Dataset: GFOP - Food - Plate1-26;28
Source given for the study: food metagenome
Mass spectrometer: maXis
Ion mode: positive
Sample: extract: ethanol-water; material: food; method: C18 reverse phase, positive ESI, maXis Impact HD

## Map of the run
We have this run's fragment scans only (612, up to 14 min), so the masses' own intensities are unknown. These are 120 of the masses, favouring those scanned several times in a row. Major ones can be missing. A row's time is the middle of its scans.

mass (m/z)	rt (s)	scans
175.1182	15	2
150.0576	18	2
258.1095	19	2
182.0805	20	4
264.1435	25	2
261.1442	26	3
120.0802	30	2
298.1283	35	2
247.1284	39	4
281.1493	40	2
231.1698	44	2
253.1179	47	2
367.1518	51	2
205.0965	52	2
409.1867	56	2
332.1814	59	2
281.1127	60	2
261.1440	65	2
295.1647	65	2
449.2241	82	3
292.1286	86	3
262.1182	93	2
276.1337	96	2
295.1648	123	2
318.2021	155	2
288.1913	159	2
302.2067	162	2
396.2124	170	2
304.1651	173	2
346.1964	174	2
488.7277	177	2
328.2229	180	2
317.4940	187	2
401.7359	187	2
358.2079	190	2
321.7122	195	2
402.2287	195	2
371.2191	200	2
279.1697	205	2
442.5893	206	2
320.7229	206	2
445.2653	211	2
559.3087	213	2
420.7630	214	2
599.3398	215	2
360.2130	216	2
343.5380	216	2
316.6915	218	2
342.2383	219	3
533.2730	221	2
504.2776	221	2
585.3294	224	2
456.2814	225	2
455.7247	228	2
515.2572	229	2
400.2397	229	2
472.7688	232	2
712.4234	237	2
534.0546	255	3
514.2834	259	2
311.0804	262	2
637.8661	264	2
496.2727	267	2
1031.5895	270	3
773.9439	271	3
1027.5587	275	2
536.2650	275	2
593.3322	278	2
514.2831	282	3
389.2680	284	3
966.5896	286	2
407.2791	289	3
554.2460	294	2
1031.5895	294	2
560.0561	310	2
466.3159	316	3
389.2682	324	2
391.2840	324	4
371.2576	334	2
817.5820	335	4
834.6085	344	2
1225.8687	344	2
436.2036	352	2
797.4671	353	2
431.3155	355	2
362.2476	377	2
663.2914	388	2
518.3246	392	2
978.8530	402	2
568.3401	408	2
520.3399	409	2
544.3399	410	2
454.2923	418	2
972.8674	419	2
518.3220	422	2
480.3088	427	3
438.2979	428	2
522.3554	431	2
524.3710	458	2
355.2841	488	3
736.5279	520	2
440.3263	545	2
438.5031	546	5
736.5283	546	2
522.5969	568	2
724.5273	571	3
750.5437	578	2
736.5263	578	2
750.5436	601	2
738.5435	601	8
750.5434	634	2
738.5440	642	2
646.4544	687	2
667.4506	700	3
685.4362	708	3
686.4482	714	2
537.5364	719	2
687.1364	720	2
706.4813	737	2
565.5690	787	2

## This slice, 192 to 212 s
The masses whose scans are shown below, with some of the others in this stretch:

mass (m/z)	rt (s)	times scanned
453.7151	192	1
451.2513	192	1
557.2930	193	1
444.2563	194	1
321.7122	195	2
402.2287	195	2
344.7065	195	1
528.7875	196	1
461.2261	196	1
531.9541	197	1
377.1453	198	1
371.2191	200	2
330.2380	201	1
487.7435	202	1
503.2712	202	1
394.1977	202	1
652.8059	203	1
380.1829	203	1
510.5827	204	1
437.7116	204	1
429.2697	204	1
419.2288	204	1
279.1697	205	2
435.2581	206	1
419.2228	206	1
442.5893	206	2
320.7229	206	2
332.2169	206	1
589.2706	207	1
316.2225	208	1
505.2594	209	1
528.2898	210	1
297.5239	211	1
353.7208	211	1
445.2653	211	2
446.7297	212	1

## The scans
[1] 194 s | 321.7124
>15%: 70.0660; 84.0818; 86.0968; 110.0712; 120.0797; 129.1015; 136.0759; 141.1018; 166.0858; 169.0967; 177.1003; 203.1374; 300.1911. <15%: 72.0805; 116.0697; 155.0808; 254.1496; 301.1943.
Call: By mass alone: 116.0697 C5H10NO2+, 86.0968 C5H12N+, 72.0805 C4H10N+. Commonly read as 86.0968 (leucine or isoleucine immonium), though other structures fit.

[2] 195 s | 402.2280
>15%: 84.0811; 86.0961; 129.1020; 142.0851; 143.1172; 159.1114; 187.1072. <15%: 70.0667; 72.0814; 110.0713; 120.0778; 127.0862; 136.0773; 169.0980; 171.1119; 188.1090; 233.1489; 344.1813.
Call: By mass alone: 127.0862 C6H11N2O+, 86.0961 C5H12N+, 84.0811 C5H10N+. Commonly read as 86.0961 (leucine or isoleucine immonium), 84.0811 (lysine or pipecolate immonium), though other structures fit.

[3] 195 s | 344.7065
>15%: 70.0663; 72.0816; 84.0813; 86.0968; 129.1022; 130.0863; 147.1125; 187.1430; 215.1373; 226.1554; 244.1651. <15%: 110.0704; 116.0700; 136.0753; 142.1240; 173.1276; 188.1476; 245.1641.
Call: By mass alone: 130.0863 C6H12NO2+, 116.0700 C5H10NO2+, 110.0704 C5H8N3+, 86.0968 C5H12N+, 84.0813 C5H10N+. Commonly read as 86.0968 (leucine or isoleucine immonium), 84.0813 (lysine or pipecolate immonium), though other structures fit.

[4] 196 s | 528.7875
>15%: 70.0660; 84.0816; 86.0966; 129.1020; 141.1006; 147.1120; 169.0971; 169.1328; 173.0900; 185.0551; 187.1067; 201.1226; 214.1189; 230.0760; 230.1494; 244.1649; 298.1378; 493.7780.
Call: By mass alone: 147.1120 C6H15N2O2+, 86.0966 C5H12N+. Commonly read as 86.0966 (leucine or isoleucine immonium), though other structures fit.

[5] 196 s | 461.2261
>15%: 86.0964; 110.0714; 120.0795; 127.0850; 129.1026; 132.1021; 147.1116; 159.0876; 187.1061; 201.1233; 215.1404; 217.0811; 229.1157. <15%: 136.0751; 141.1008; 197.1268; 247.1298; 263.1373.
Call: By mass alone: 147.1116 C6H15N2O2+, 136.0751 C8H10NO+, 132.1021 C6H14NO2+, 86.0964 C5H12N+. Commonly read as 86.0964 (leucine or isoleucine immonium), though other structures fit.

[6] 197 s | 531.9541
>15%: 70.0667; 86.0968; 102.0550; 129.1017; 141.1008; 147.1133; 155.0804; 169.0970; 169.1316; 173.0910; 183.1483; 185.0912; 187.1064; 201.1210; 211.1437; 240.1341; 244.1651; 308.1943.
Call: By mass alone: 173.0910 C7H13N2O3+, 102.0550 C4H8NO2+, 86.0968 C5H12N+. Commonly read as 86.0968 (leucine or isoleucine immonium), though other structures fit.

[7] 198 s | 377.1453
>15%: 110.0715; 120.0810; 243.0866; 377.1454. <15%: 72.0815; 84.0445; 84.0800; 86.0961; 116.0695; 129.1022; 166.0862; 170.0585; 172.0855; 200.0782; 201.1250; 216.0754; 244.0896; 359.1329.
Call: Tentatively Riboflavin, Cc1cc2nc3c(=O)[nH]c(=O)nc-3n(CC(O)C(O)C(O)CO)c2cc1C (C17H20N4O6, [M+H]+). A better scan would help confirm this. Confidence 0.62.
Ranked candidates for C17H20N4O6 [M+H]+: 0.62 Riboflavin, Cc1cc2nc3c(=O)[nH]c(=O)nc-3n(CC(O)C(O)C(O)CO)c2cc1C | 0.38 something else

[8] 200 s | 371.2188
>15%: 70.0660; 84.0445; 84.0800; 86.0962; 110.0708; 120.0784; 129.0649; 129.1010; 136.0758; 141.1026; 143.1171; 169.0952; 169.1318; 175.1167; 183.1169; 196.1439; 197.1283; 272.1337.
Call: Ranked ion formulas (unconfirmed): C19H27N6O2+, score 0.16. By mass alone: 129.0649 C5H9N2O2+, 110.0708 C5H8N3+, 86.0962 C5H12N+, 84.0800 C5H10N+, 84.0445 C4H6NO+. Commonly read as 110.0708 (histidine immonium), 86.0962 (leucine or isoleucine immonium), 84.0800 (lysine or pipecolate immonium), though other structures fit.

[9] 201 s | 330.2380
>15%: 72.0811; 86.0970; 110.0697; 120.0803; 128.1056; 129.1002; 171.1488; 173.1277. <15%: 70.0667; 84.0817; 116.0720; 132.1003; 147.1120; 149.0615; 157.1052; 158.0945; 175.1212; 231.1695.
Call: Likely formula C16H31N3O4 ([M+H]+, ion C16H32N3O4+). A better scan would help confirm this. Confidence 0.92.

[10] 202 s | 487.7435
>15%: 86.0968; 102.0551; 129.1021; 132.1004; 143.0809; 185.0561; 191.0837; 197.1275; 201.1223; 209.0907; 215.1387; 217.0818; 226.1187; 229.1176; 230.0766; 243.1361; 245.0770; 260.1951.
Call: By mass alone: 143.0809 C6H11N2O2+, 102.0551 C4H8NO2+, 86.0968 C5H12N+.

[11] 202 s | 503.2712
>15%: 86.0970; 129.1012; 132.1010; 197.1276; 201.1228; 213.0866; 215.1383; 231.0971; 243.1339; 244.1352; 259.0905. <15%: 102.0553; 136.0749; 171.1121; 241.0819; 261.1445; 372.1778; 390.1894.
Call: Tentatively CC(C)CC(N)C(=O)NC(CCC(=O)O)C(=O)NC(CCC(=O)O)C(=O)NC(CC(C)C)C(=O)O or a related isomer (C22H38N4O9, [M+H]+). Confidence 0.52. Likely class: Polypeptides.
Ranked candidates for C22H38N4O9 [M+H]+: 0.34 CC(C)CC(N)C(=O)NC(CCC(=O)O)C(=O)NC(CCC(=O)O)C(=O)NC(CC(C)C)C(=O)O | 0.66 something else

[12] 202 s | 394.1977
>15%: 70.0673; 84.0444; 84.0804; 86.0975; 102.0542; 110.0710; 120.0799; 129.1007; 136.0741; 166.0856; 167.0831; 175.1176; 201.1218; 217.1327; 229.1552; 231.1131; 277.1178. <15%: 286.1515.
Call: Likely Glu-Val-Phe, CC(C)C(NC(=O)C(N)CCC(=O)O)C(=O)NC(Cc1ccccc1)C(=O)O or a close isomer (C19H27N3O6, [M+H]+). Confidence 0.89. Likely class: Polypeptides.

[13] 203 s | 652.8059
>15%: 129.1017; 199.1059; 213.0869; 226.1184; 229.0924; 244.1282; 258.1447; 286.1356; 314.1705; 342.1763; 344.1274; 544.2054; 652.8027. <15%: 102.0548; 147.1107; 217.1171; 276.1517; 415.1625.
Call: By mass alone: 102.0548 C4H8NO2+.

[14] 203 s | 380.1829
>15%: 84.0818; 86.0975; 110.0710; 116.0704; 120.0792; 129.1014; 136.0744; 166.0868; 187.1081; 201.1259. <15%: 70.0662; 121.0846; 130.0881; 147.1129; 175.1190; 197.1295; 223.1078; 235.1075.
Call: Composition C18H26N3O6+; not identified further.

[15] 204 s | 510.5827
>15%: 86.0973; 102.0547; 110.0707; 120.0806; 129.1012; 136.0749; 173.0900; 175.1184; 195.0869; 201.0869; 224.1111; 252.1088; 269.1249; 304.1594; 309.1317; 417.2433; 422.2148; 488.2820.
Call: By mass alone: 110.0707 C5H8N3+, 102.0547 C4H8NO2+. Commonly read as 110.0707 (histidine immonium), though other structures fit.

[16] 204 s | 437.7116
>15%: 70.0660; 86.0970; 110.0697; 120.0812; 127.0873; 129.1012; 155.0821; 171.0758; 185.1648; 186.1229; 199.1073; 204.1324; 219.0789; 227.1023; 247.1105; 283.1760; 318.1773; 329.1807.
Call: By mass alone: 171.0758 C7H11N2O3+.

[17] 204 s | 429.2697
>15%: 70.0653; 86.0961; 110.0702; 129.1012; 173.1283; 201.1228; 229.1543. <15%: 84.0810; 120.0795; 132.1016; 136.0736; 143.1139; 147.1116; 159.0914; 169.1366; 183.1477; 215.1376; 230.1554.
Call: Likely formula C20H36N4O6 ([M+H]+, ion C20H37N4O6+). Confidence 0.96.

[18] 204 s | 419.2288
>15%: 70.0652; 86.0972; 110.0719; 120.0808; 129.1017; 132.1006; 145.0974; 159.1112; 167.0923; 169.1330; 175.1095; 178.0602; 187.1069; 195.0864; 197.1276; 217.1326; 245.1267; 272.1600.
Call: Likely formula C21H30N4O5 ([M+H]+, ion C21H31N4O5+). Confidence 0.94. Likely class: Polypeptides.
Ranked candidates for C21H30N4O5 [M+H]+: 0.23 CC(C)C(NC(=O)C1CCCN1C(=O)C(N)Cc1ccccc1)C(=O)NCC(=O)O (in silico) | 0.77 something else

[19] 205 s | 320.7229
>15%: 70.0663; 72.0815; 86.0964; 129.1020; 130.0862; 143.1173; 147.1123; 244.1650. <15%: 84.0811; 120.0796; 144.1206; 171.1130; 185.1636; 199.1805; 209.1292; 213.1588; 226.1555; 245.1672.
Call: By mass alone: 86.0964 C5H12N+, 84.0811 C5H10N+. Commonly read as 86.0964 (leucine or isoleucine immonium), though other structures fit.

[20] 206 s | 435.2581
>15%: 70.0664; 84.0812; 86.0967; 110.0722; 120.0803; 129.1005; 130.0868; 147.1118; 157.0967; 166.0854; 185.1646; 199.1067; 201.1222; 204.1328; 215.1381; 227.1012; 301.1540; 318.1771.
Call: Ion formula probably C20H36N4NaO5+. Another ion of the same compound would help confirm this. Confidence 0.57.

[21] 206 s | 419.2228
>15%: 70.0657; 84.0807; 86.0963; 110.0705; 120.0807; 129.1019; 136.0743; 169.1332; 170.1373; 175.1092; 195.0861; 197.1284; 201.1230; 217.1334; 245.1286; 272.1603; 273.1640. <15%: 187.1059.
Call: By mass alone: 169.1332 C9H17N2O+, 110.0705 C5H8N3+, 86.0963 C5H12N+, 84.0807 C5H10N+. Commonly read as 110.0705 (histidine immonium), 86.0963 (leucine or isoleucine immonium), 84.0807 (lysine or pipecolate immonium), though other structures fit.

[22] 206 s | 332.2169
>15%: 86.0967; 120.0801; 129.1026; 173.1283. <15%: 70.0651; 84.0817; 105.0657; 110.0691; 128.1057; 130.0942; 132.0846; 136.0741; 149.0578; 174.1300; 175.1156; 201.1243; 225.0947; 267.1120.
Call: Likely formula C15H29N3O5 ([M+H]+, ion C15H30N3O5+). A better scan would help confirm this. Confidence 0.91.
Ranked candidates for C15H29N3O5 [M+H]+: 0.10 Ile-Ser-Ile, CCC(C)C(N)C(=O)NC(CO)C(=O)NC(C(=O)O)C(C)CC | 0.05 Leu-Ser-Leu, CC(C)CC(N)C(=O)NC(CO)C(=O)NC(CC(C)C)C(=O)O | 0.04 Ile-Ser-Leu, CCC(C)C(N)C(=O)NC(CO)C(=O)NC(CC(C)C)C(=O)O | 0.04 Leu-Ser-Ile, CCC(C)C(NC(=O)C(CO)NC(=O)C(N)CC(C)C)C(=O)O | 0.77 something else

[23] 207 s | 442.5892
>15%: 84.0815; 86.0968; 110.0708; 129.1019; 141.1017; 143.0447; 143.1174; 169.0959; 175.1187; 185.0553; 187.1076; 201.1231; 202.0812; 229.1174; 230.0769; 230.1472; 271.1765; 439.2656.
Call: By mass alone: 143.1174 C7H15N2O+, 143.0447 C5H7N2O3+, 141.1017 C7H13N2O+, 110.0708 C5H8N3+, 86.0968 C5H12N+. Commonly read as 110.0708 (histidine immonium), 86.0968 (leucine or isoleucine immonium), though other structures fit.

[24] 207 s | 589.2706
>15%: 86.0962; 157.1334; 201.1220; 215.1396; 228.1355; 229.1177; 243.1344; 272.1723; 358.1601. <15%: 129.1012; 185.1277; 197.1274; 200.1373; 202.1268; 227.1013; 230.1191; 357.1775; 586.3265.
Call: By mass alone: 157.1334 C8H17N2O+, 86.0962 C5H12N+. Commonly read as 86.0962 (leucine or isoleucine immonium), though other structures fit.

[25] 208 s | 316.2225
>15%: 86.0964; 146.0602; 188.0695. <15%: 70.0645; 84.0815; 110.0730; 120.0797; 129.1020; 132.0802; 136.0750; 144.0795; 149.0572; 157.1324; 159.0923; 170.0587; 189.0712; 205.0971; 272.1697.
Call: Ion formula probably C15H30N3O4+. Some main peaks are unassigned, so the spectrum may be mixed.

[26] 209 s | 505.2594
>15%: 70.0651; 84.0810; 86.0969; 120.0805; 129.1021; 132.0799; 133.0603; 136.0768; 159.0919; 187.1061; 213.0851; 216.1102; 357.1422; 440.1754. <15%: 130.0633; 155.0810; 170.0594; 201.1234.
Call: By mass alone: 155.0810 C7H11N2O2+, 132.0799 C9H10N+, 86.0969 C5H12N+, 84.0810 C5H10N+, 70.0651 C4H8N+. Commonly read as 86.0969 (leucine or isoleucine immonium), 84.0810 (lysine or pipecolate immonium), 70.0651 (proline immonium), though other structures fit.

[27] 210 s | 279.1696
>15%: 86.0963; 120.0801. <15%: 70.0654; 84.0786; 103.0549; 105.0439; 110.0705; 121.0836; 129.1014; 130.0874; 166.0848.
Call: Tentatively 2-[[(2S)-2-amino-3-phenylpropanoyl]amino]hexanoic acid, CCCCC(NC(=O)C(N)Cc1ccccc1)C(=O)O or a related isomer (C15H22N2O3, [M+H]+). Confidence 0.52. Likely class: Carboxylic acids and derivatives. A better scan would help confirm this.

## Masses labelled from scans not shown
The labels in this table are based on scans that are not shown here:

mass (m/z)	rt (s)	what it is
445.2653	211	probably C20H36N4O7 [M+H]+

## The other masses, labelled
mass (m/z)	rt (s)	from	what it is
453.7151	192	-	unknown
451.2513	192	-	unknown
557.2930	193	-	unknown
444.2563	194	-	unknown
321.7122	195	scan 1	unknown
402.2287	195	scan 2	unknown
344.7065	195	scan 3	unknown
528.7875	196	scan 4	unknown
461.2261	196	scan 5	unknown
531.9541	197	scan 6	unknown
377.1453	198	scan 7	tentatively Riboflavin, C17H20N4O6 [M+H]+
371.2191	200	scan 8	unknown
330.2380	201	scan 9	probably C16H31N3O4 [M+H]+
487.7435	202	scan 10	unknown
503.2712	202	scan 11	tentatively CC(C)CC(N)C(=O)NC(CCC(=O)O)C(=O)NC(CCC(=O)O)C(=O)NC(CC(C)C)C(=O)O or an isomer, C22H38N4O9 [M+H]+
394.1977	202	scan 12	likely Glu-Val-Phe or an isomer, C19H27N3O6 [M+H]+
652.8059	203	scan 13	unknown
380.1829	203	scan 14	probably C18H26N3O6+
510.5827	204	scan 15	unknown
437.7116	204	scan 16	unknown
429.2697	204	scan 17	probably C20H36N4O6 [M+H]+
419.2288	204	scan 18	probably C21H30N4O5 [M+H]+
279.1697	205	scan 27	tentatively 2-[[(2S)-2-amino-3-phenylpropanoyl]amino]hexanoic acid or an isomer, C15H22N2O3 [M+H]+
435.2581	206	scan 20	tentatively C20H36N4NaO5+
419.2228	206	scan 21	unknown
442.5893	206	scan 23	unknown
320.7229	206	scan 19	unknown
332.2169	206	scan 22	probably C15H29N3O5 [M+H]+
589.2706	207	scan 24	unknown
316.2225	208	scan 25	tentatively C15H30N3O4+ (the spectrum may be mixed)
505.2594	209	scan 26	unknown
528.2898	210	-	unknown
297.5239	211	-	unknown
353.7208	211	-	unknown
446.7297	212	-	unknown